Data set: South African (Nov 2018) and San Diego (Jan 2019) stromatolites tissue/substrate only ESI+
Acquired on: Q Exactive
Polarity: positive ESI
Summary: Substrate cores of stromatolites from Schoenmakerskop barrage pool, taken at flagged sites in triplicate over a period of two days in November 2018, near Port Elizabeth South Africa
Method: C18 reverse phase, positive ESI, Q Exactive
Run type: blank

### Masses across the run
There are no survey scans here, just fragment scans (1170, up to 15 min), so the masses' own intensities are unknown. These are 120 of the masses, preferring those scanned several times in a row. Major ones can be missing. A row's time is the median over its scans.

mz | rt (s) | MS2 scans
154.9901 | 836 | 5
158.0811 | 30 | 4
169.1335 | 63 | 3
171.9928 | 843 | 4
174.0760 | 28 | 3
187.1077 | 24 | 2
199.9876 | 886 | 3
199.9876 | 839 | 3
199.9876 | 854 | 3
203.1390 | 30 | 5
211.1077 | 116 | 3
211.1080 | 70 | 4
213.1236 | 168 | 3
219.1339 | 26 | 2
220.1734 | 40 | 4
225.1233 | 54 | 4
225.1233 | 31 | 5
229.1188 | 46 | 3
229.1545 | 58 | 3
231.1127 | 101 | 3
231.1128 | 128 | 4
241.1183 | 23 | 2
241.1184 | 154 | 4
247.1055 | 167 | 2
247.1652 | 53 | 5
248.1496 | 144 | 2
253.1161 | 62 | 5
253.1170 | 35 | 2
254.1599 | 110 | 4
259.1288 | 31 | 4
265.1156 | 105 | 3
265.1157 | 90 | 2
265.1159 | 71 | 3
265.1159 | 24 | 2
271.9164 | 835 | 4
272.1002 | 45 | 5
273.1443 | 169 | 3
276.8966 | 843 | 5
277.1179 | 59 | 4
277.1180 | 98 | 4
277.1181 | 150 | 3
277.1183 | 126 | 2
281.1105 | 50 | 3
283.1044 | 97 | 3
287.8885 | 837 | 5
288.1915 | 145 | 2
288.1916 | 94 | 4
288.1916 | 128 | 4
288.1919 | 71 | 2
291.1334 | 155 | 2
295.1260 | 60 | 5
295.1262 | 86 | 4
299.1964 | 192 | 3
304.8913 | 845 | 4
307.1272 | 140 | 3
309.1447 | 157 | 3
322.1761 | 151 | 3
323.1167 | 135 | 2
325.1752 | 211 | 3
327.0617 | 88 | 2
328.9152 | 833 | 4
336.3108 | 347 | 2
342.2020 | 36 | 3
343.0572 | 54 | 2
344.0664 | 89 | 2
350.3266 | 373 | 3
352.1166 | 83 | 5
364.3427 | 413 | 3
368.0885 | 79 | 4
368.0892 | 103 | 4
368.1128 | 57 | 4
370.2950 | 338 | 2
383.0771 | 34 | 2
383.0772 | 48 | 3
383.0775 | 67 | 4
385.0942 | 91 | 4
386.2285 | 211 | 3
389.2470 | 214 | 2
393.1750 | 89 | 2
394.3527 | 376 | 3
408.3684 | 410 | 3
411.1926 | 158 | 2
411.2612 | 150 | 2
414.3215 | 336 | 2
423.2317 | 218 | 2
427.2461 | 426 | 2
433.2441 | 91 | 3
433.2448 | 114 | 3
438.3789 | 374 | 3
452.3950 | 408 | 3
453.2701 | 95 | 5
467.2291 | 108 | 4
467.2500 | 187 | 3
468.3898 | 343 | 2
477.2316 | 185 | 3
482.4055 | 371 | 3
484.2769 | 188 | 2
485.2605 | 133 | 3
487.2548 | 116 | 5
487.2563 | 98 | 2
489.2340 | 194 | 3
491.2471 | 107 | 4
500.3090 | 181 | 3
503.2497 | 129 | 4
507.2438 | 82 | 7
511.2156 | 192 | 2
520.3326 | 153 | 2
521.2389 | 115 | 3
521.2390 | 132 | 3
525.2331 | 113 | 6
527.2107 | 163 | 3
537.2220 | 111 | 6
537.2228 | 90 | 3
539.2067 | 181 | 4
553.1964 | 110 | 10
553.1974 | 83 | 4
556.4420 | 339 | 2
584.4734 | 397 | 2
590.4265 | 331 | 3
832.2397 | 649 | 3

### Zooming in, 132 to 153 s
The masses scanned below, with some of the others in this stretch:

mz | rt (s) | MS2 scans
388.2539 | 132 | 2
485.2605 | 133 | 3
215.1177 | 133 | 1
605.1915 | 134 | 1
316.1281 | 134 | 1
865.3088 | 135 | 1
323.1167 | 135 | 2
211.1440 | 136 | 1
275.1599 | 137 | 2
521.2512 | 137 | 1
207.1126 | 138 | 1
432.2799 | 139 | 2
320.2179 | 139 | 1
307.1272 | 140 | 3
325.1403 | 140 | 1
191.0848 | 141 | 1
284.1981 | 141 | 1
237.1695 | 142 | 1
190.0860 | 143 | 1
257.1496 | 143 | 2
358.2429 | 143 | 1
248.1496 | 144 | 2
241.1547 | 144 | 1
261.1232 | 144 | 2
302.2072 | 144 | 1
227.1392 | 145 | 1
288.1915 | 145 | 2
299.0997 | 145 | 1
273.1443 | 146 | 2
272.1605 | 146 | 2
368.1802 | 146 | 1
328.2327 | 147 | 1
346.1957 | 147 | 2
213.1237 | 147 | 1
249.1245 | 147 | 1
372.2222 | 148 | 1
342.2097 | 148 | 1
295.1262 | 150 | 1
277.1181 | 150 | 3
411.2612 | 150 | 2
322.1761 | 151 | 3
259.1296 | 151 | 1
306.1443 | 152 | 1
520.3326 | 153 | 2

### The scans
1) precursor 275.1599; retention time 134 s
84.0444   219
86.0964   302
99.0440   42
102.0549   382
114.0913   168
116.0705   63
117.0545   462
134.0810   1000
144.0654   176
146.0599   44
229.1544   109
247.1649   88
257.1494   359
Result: Ion C12H23N2O5+, likely [M+H]+ of C12H22N2O5; structure open. Likely class: Carboxylic acids and derivatives.
Assigned peaks:
  257.1494 C12H21N2O4+ (H2O lost)
  247.1649 C11H23N2O4+ (CO lost)
  229.1544 C11H21N2O3+ (CH2O2 lost)
  146.0599 C9H8NO+
  144.0654 C6H10NO3+
  134.0810 C5H12NO3+
  117.0545 C5H9O3+
  116.0705 C5H10NO2+
  114.0913 C6H12NO+
  102.0549 C4H8NO2+
  99.0440 C5H7O2+
  86.0964 C5H12N+
  84.0444 C4H6NO+

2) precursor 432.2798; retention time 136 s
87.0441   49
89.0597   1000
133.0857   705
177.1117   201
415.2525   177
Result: Likely Nonaethylene glycol, OCCOCCOCCOCCOCCOCCOCCOCCOCCO (C18H38O10, [M+NH4]+). Likely class: Organooxygen compounds.
Assigned peaks:
  415.2525 C18H39O10+ (NH3 lost)
  177.1117 C8H17O4+ (piece *CCOCCOCCOCCO)
  133.0857 C6H13O3+ (piece *CCOCCOCCO)
  89.0597 C4H9O2+ (piece *CCOCCO)
  87.0441 C4H7O2+
Ranked candidates for C18H38O10 [M+NH4]+:
  Nonaethylene glycol, OCCOCCOCCOCCOCCOCCOCCOCCOCCO 88%
  something else 12%

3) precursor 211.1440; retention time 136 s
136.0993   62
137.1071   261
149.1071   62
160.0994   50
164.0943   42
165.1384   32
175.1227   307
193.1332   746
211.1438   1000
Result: Ion C11H19N2O2+, likely [M+H]+ of C11H18N2O2; structure open.
Assigned peaks:
  211.1438 precursor
  193.1332 C11H17N2O+ (H2O lost)
  175.1227 C11H15N2+ (2 H2O lost)
  165.1384 C10H17N2+ (CH2O2 lost)
  149.1071 C9H13N2+ (C2H6O2 lost)
  137.1071 C8H13N2+ (C3H6O2 lost)

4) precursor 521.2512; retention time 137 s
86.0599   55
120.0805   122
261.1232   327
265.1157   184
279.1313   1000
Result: Low-mass fragments fit 120.0805 C8H10N+, 86.0599 C4H8NO+.

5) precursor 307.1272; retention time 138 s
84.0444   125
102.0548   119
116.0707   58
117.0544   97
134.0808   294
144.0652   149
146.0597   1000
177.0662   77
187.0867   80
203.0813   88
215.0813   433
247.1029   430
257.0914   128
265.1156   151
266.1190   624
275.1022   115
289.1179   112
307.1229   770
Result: Precursor loses C2H2O to 265.1156. Low-mass fragments fit 144.0652 C6H10NO3+, 134.0808 C5H12NO3+, 117.0544 C5H9O3+, 116.0707 C5H10NO2+, 102.0548 C4H8NO2+, 84.0444 C4H6NO+.

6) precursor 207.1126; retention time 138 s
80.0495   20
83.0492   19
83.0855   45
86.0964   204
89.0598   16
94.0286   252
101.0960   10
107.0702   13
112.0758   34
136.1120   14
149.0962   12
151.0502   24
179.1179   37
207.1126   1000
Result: Ion C11H15N2O2+, likely [M+H]+ of C11H14N2O2; structure open. Likely class: Carboxylic acids and derivatives.
Assigned peaks:
  207.1126 precursor
  179.1179 C10H15N2O+ (CO lost)
  151.0502 C7H7N2O2+ (C4H8 lost)
  149.0962 C10H13O+ (CH2N2O lost)
  136.1120 C9H14N+ (C2HNO2 lost)
  112.0758 C6H10NO+ (C5H5NO lost)
  94.0286 C5H4NO+
  86.0964 C5H12N+
  83.0855 C6H11+
  83.0492 C5H7O+
  80.0495 C5H6N+
Ranked candidates for C11H14N2O2 [M+H]+:
  CC(C)CC1NC(=O)c2cccn2C1=O 43%
  CCC(C)C1NC(=O)c2cccn2C1=O (in silico) 7%
  something else 50%

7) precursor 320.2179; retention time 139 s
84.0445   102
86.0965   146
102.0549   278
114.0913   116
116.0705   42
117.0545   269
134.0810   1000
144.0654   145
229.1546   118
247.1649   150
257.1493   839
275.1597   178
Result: Best ion formula, uncertain: C14H30N3O5+.
Assigned peaks:
  275.1597 C12H23N2O5+ (C2H7N lost)
  257.1493 C12H21N2O4+
  247.1649 C11H23N2O4+ (C3H7NO lost)
  229.1546 C11H21N2O3+ (C3H9NO2 lost)
  144.0654 C6H10NO3+
  134.0810 C5H12NO3+
  117.0545 C5H9O3+
  116.0705 C5H10NO2+
  114.0913 C6H12NO+
  102.0549 C4H8NO2+
  86.0965 C5H12N+
  84.0445 C4H6NO+

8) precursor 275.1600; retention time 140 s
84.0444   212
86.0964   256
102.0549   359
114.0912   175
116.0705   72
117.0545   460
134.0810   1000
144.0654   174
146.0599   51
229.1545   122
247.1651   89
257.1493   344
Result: The ion is C12H23N2O5+. Likely class: Carboxylic acids and derivatives.
Assigned peaks:
  257.1493 C12H21N2O4+ (H2O lost)
  247.1651 C11H23N2O4+ (CO lost)
  229.1545 C11H21N2O3+ (CH2O2 lost)
  146.0599 C9H8NO+
  144.0654 C6H10NO3+
  134.0810 C5H12NO3+
  117.0545 C5H9O3+
  116.0705 C5H10NO2+
  114.0912 C6H12NO+
  102.0549 C4H8NO2+
  86.0964 C5H12N+
  84.0444 C4H6NO+

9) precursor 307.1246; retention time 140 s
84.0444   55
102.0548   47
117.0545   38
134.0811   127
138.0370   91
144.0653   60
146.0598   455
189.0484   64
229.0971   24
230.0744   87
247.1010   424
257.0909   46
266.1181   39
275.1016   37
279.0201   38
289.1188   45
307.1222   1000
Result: Low-mass fragments fit 144.0653 C6H10NO3+, 134.0811 C5H12NO3+, 117.0545 C5H9O3+, 102.0548 C4H8NO2+, 84.0444 C4H6NO+.

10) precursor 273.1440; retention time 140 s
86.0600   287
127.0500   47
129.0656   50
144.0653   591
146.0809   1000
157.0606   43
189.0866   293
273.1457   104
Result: Ion C12H21N2O5+, likely [M+H]+ of C12H20N2O5; structure open.
Assigned peaks:
  273.1457 precursor
  189.0866 C7H13N2O4+ (C5H8O lost)
  157.0606 C6H9N2O3+
  146.0809 C6H12NO3+
  144.0653 C6H10NO3+
  129.0656 C5H9N2O2+
  127.0500 C5H7N2O2+
  86.0600 C4H8NO+

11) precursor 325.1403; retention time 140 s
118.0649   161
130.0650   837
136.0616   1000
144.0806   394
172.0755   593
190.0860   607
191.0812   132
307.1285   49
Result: Formula candidates: C16H17N6O2+ 0.50. Low-mass fragments fit 144.0806 C10H10N+, 136.0616 C5H6N5+, 130.0650 C9H8N+, 118.0649 C8H8N+.

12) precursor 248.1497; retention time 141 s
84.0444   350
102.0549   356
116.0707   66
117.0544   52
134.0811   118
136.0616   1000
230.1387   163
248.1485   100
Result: Best ion formula, uncertain: C11H22NO5+.

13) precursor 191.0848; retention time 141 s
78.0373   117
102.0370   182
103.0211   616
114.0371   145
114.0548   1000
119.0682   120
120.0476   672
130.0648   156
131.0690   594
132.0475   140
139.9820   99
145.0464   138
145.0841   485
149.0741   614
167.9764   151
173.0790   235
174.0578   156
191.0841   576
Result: Ion C7H15N2O2S+, likely [M+H]+ of C7H14N2O2S; structure open. Likely class: Carboxylic acids and derivatives.
Assigned peaks:
  191.0841 precursor
  174.0578 C7H12NO2S+ (NH3 lost)
  149.0741 C5H13N2OS+ (C2H2O lost)
  132.0475 C5H10NOS+ (C2H5NO lost)
  120.0476 C4H10NOS+ (C3H5NO lost)
  114.0548 C5H8NO2+ (C2H7NS lost)
  114.0371 C5H8NS+ (C2H7NO2 lost)
  103.0211 C4H7OS+ (C3H8N2O lost)
  102.0370 C4H8NS+ (C3H7NO2 lost)
  78.0373 C2H8NS+
Ranked candidates for C7H14N2O2S [M+H]+:
  S-[2-(3-aminopropanoylamino)ethyl] ethanethioate, CC(=O)SCCNC(=O)CCN 38%
  CC(=O)NCCC(=O)SCCN (in silico) 4%
  something else 58%

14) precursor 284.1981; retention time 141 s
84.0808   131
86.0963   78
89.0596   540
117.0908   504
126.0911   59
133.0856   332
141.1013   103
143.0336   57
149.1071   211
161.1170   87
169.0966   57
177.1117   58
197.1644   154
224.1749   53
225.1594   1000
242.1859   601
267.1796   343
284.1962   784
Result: Formula candidates: C14H26N3O3+ 0.51. If right, neutral C14H25N3O3, [M+H]+. Under C14H26N3O3+: fragments: 242.1859 C12H24N3O2+, 225.1594 C12H21N2O2+, 224.1749 C12H22N3O+, 197.1644 C11H21N2O+, 169.0966 C8H13N2O2+, 161.1170 C8H17O3+, 149.1071 C9H13N2+, 141.1013 C7H13N2O+, 126.0911 C7H12NO+, 117.0908 C6H13O2+, 86.0963 C5H12N+, 84.0808 C5H10N+.

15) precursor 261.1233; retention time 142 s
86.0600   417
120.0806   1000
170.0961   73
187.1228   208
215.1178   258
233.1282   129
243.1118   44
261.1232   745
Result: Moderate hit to cyclo(-L-Phe-D-6-Hyp), O=C1C(Cc2ccccc2)NC(=O)C2(O)CCCN12; C14H16N2O3 as [M+H]+. The formula is firmer than the structure. Belongs to Carboxylic acids and derivatives.
Assigned peaks:
  261.1232 precursor
  215.1178 C13H15N2O+ (CH2O2 lost)
  187.1228 C12H15N2+ (C2H2O3 lost)
  170.0961 C12H12N+ (C2H5NO3 lost)
  120.0806 C8H10N+
  86.0600 C4H8NO+

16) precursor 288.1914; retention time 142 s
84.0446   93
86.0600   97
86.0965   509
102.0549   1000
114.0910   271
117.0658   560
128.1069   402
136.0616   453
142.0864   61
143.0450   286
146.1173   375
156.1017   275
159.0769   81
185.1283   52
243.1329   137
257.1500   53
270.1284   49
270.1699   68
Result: Formula candidates: C13H26N3O4+ 0.41. Precursor loses C2H7N to 243.1329. Low-mass fragments fit 156.1017 C8H14NO2+, 146.1173 C7H16NO2+, 143.0450 C5H7N2O3+, 142.0864 C7H12NO2+, 136.0616 C5H6N5+, 128.1069 C7H14NO+, 117.0658 C4H9N2O2+, 114.0910 C6H12NO+, 102.0549 C4H8NO2+, 86.0965 C5H12N+, 86.0600 C4H8NO+, 84.0446 C4H6NO+.

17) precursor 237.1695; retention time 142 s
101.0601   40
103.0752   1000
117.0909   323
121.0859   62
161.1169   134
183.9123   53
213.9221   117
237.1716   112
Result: Ion C11H25O5+, likely [M+H]+ of C11H24O5; structure open. Likely class: Organooxygen compounds.
Assigned peaks:
  237.1716 precursor
  161.1169 C8H17O3+ (C3H8O2 lost)
  121.0859 C5H13O3+
  117.0909 C6H13O2+
  103.0752 C5H11O2+
  101.0601 C5H9O2+
Ranked candidates for C11H24O5 [M+H]+:
  CC(O)COC(C)COC(C)COCCO 29%
  CC(CO)OCC(C)OCC(C)OCCO (in silico) 6%
  something else 65%

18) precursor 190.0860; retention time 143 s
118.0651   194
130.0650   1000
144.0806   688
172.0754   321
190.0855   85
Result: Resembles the [M+H]+ spectrum of Indolelactic acid (O=C(O)C(O)Cc1c[nH]c2ccccc12, m/z 206.0812); the precursor differs by -O. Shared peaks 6, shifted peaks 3. Ion C11H12NO2+, neutral C11H11NO2. The formula is firmer than the structure.
Assigned peaks:
  190.0855 precursor
  172.0754 C11H10NO+ (H2O lost)
  144.0806 C10H10N+ (CH2O2 lost)
  130.0650 C9H8N+ (C2H4O2 lost)
  118.0651 C8H8N+ (C3H4O2 lost)

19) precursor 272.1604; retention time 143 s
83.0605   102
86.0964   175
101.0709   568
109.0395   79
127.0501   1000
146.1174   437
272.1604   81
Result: Best ion formula, uncertain: C12H22N3O4+.
Assigned peaks:
  272.1604 precursor
  146.1174 C7H16NO2+
  127.0501 C5H7N2O2+
  109.0395 C5H5N2O+
  101.0709 C4H9N2O+
  86.0964 C5H12N+
  83.0605 C4H7N2+

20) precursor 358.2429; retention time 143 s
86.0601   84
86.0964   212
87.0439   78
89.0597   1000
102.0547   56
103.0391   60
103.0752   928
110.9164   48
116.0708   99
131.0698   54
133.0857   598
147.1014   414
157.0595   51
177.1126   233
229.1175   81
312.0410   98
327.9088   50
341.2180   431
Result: The ion is C15H36NO8+. Likely class: Organooxygen compounds.
Assigned peaks:
  341.2180 C15H33O8+ (NH3 lost)
  177.1126 C8H17O4+
  147.1014 C7H15O3+
  133.0857 C6H13O3+
  131.0698 C6H11O3+
  103.0752 C5H11O2+
  103.0391 C4H7O3+
  89.0597 C4H9O2+
  87.0439 C4H7O2+

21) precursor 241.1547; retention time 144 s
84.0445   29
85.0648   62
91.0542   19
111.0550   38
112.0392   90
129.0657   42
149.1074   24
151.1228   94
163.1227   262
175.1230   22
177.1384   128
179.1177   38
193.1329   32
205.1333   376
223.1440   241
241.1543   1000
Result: Ion C12H21N2O3+, likely [M+H]+ of C12H20N2O3; structure open. Likely class: Diazines.
Assigned peaks:
  241.1543 precursor
  223.1440 C12H19N2O2+ (H2O lost)
  205.1333 C12H17N2O+ (2 H2O lost)
  193.1329 C11H17N2O+ (CH4O2 lost)
  179.1177 C10H15N2O+ (C2H6O2 lost)
  177.1384 C11H17N2+ (CH2O2 + H2O lost)
  175.1230 C11H15N2+
  163.1227 C10H15N2+ (C2H6O3 lost)
  151.1228 C9H15N2+ (C3H6O3 lost)
  149.1074 C9H13N2+ (C3H8O3 lost)
  129.0657 C5H9N2O2+
  112.0392 C5H6NO2+
  111.0550 C5H7N2O+
  91.0542 C7H7+
  85.0648 C5H9O+
  84.0445 C4H6NO+
Ranked candidates for C12H20N2O3 [M+H]+:
  4-(5-butylpyrazin-2-yl)butane-1,2,3-triol, CCCCc1cnc(CC(O)C(O)CO)cn1 21%
  4-(6-butylpyrazin-2-yl)butane-1,2,3-triol, CCCCc1cncc(CC(O)C(O)CO)n1 11%
  something else 68%

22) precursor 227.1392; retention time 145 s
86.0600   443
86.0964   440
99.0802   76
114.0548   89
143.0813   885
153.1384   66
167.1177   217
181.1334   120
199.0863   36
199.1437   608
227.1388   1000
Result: Level 3: C11H18N2O3 | [M+H]+ | cyclo(L-Leu-L-4-Hyp) or isomer | C1(=O)C(CC(C)C)NC(=O)C2CC(O)CN12. Compound class: Carboxylic acids and derivatives.
Assigned peaks:
  227.1388 precursor
  199.1437 C10H19N2O2+ (CO lost)
  181.1334 C10H17N2O+ (CH2O2 lost)
  153.1384 C9H17N2+ (C2H2O3 lost)
  143.0813 C6H11N2O2+ (C5H8O lost)
  114.0548 C5H8NO2+
  86.0964 C5H12N+
  86.0600 C4H8NO+

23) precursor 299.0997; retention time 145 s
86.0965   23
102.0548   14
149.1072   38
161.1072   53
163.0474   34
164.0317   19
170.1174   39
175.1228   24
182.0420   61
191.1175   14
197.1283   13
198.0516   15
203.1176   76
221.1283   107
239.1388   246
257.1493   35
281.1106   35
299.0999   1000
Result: The ion is C14H16N2NaO4+. Another ion of the same compound would help confirm this.

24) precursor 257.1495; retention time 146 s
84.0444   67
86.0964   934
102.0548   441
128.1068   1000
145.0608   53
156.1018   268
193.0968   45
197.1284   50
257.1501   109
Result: The ion is C12H21N2O4+. Likely class: Carboxylic acids and derivatives.
Assigned peaks:
  257.1501 precursor
  197.1284 C10H17N2O2+ (C2H4O2 lost)
  193.0968 C10H13N2O2+
  156.1018 C8H14NO2+
  145.0608 C5H9N2O3+
  128.1068 C7H14NO+
  102.0548 C4H8NO2+
  86.0964 C5H12N+
  84.0444 C4H6NO+

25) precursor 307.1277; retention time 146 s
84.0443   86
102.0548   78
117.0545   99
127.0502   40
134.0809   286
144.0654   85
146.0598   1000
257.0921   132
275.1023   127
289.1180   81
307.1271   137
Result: Formula candidates: C15H19N2O5+ 0.71. If right, neutral C15H18N2O5, [M+H]+. Under C15H19N2O5+: peaks explained: 289.1180 C15H17N2O4+, 275.1023 C14H15N2O4+, 257.0921 C14H13N2O3+, 146.0598 C9H8NO+, 144.0654 C6H10NO3+, 134.0809 C5H12NO3+, 127.0502 C5H7N2O2+, 117.0545 C5H9O3+, 102.0548 C4H8NO2+, 84.0443 C4H6NO+. Precursor loses CH4O to 275.1023.

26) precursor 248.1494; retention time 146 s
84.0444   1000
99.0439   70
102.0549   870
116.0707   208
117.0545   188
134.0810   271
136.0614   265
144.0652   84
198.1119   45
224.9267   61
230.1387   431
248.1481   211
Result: Best ion formula, uncertain: C11H22NO5+. Likely class: Carboxylic acids and derivatives.
Assigned peaks:
  248.1481 precursor
  230.1387 C11H20NO4+ (H2O lost)
  198.1119 C10H16NO3+
  144.0652 C6H10NO3+
  134.0810 C5H12NO3+
  117.0545 C5H9O3+
  116.0707 C5H10NO2+
  102.0549 C4H8NO2+
  99.0439 C5H7O2+
  84.0444 C4H6NO+

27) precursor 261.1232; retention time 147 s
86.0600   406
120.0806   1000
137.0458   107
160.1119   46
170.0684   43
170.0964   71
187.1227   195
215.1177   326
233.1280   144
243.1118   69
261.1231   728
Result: C14H16N2O3, [M+H]+: cyclo(-L-Phe-D-6-Hyp) or an isomer (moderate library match). O=C1C(Cc2ccccc2)NC(=O)C2(O)CCCN12. Belongs to Carboxylic acids and derivatives.
Assigned peaks:
  261.1231 precursor
  215.1177 C13H15N2O+ (CH2O2 lost)
  187.1227 C12H15N2+ (C2H2O3 lost)
  170.0964 C12H12N+ (C2H5NO3 lost)
  160.1119 C11H14N+
  120.0806 C8H10N+
  86.0600 C4H8NO+

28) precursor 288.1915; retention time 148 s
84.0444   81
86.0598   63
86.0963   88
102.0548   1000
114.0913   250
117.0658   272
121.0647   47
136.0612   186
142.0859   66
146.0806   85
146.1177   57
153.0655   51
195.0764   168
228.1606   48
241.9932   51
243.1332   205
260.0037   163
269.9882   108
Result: Formula candidates: C13H26N3O4+ 0.21. Precursor loses C2H7N to 243.1332. Low-mass fragments fit 146.1177 C7H16NO2+, 146.0806 C6H12NO3+, 117.0658 C4H9N2O2+, 114.0913 C6H12NO+, 102.0548 C4H8NO2+, 86.0963 C5H12N+, 86.0598 C4H8NO+, 84.0444 C4H6NO+.

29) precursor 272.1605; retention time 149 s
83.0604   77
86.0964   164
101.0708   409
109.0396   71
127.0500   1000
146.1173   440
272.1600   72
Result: Best ion formula, uncertain: C12H22N3O4+.
Assigned peaks:
  272.1600 precursor
  146.1173 C7H16NO2+
  127.0500 C5H7N2O2+
  109.0396 C5H5N2O+
  101.0708 C4H9N2O+
  86.0964 C5H12N+
  83.0604 C4H7N2+

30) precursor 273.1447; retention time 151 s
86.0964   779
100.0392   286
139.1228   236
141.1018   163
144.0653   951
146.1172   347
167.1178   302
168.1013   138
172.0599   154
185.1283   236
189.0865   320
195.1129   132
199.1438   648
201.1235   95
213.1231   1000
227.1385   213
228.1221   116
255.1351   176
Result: Ion C12H21N2O5+, likely [M+H]+ of C12H20N2O5; structure open. Likely class: Carboxylic acids and derivatives.
Assigned peaks:
  228.1221 C11H18NO4+ (CH3NO lost)
  227.1385 C11H19N2O3+ (CH2O2 lost)
  213.1231 C10H17N2O3+ (C2H4O2 lost)
  201.1235 C9H17N2O3+ (C3H4O2 lost)
  199.1438 C10H19N2O2+ (C2H2O3 lost)
  195.1129 C10H15N2O2+ (C2H6O3 lost)
  189.0865 C7H13N2O4+ (C5H8O lost)
  185.1283 C9H17N2O2+ (C3H4O3 lost)
  172.0599 C7H10NO4+
  168.1013 C9H14NO2+
  167.1178 C9H15N2O+
  146.1172 C7H16NO2+
  144.0653 C6H10NO3+
  141.1018 C7H13N2O+
  139.1228 C8H15N2+
  100.0392 C4H6NO2+
  86.0964 C5H12N+

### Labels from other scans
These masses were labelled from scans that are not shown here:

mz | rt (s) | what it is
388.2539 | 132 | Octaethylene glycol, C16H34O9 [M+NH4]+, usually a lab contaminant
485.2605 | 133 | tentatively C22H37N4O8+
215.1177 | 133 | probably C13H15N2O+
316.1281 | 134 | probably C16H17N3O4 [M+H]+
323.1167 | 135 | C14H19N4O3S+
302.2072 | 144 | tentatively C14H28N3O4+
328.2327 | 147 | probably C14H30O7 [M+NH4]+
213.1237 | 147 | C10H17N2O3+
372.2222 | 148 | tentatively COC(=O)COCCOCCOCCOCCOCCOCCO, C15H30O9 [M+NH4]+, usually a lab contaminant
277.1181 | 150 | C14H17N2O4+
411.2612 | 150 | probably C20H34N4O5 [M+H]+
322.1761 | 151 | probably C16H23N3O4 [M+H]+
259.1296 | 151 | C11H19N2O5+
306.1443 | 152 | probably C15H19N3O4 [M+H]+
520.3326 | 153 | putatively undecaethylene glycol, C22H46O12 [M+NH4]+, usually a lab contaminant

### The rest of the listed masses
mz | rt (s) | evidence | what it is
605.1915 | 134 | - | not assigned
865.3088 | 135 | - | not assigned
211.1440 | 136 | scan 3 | probably C11H18N2O2 [M+H]+
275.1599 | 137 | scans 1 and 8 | probably C12H22N2O5 [M+H]+
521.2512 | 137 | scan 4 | not assigned
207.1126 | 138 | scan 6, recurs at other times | probably C11H14N2O2 [M+H]+ (perhaps background, or a peak's tail)
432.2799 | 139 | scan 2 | likely Nonaethylene glycol, C18H38O10 [M+NH4]+, usually a lab contaminant
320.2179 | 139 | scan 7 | tentatively C14H30N3O5+
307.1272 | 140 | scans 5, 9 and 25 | not assigned
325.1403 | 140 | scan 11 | not assigned
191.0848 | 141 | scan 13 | probably C7H14N2O2S [M+H]+
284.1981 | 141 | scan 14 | not assigned
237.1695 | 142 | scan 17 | probably C11H24O5 [M+H]+
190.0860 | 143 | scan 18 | probably C11H11NO2 [M+H]+
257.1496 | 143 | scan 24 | C12H21N2O4+
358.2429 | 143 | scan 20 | C15H36NO8+
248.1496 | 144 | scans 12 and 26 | tentatively C11H22NO5+
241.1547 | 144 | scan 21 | probably C12H20N2O3 [M+H]+
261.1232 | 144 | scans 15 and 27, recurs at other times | tentatively cyclo(-L-Phe-D-6-Hyp) or an isomer, C14H16N2O3 [M+H]+ (perhaps background, or a peak's tail)
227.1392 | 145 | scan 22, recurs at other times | tentatively cyclo(L-Leu-L-4-Hyp) or an isomer, C11H18N2O3 [M+H]+ (perhaps background, or a peak's tail)
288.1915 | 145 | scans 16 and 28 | not assigned
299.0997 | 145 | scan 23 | probably C14H16N2NaO4+
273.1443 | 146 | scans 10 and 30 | probably C12H20N2O5 [M+H]+
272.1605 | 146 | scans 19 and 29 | tentatively C12H22N3O4+
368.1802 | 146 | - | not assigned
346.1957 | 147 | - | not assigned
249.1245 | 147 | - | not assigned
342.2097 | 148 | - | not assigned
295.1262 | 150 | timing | probably [M+Na]+ of the molecule that gives 273.1443 (C12H20N2O5)

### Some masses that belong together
- At 146 s, 2 masses probably come from one molecule, C12H20N2O5: 273.1443 [M+H]+ and 295.1262 [M+Na]+.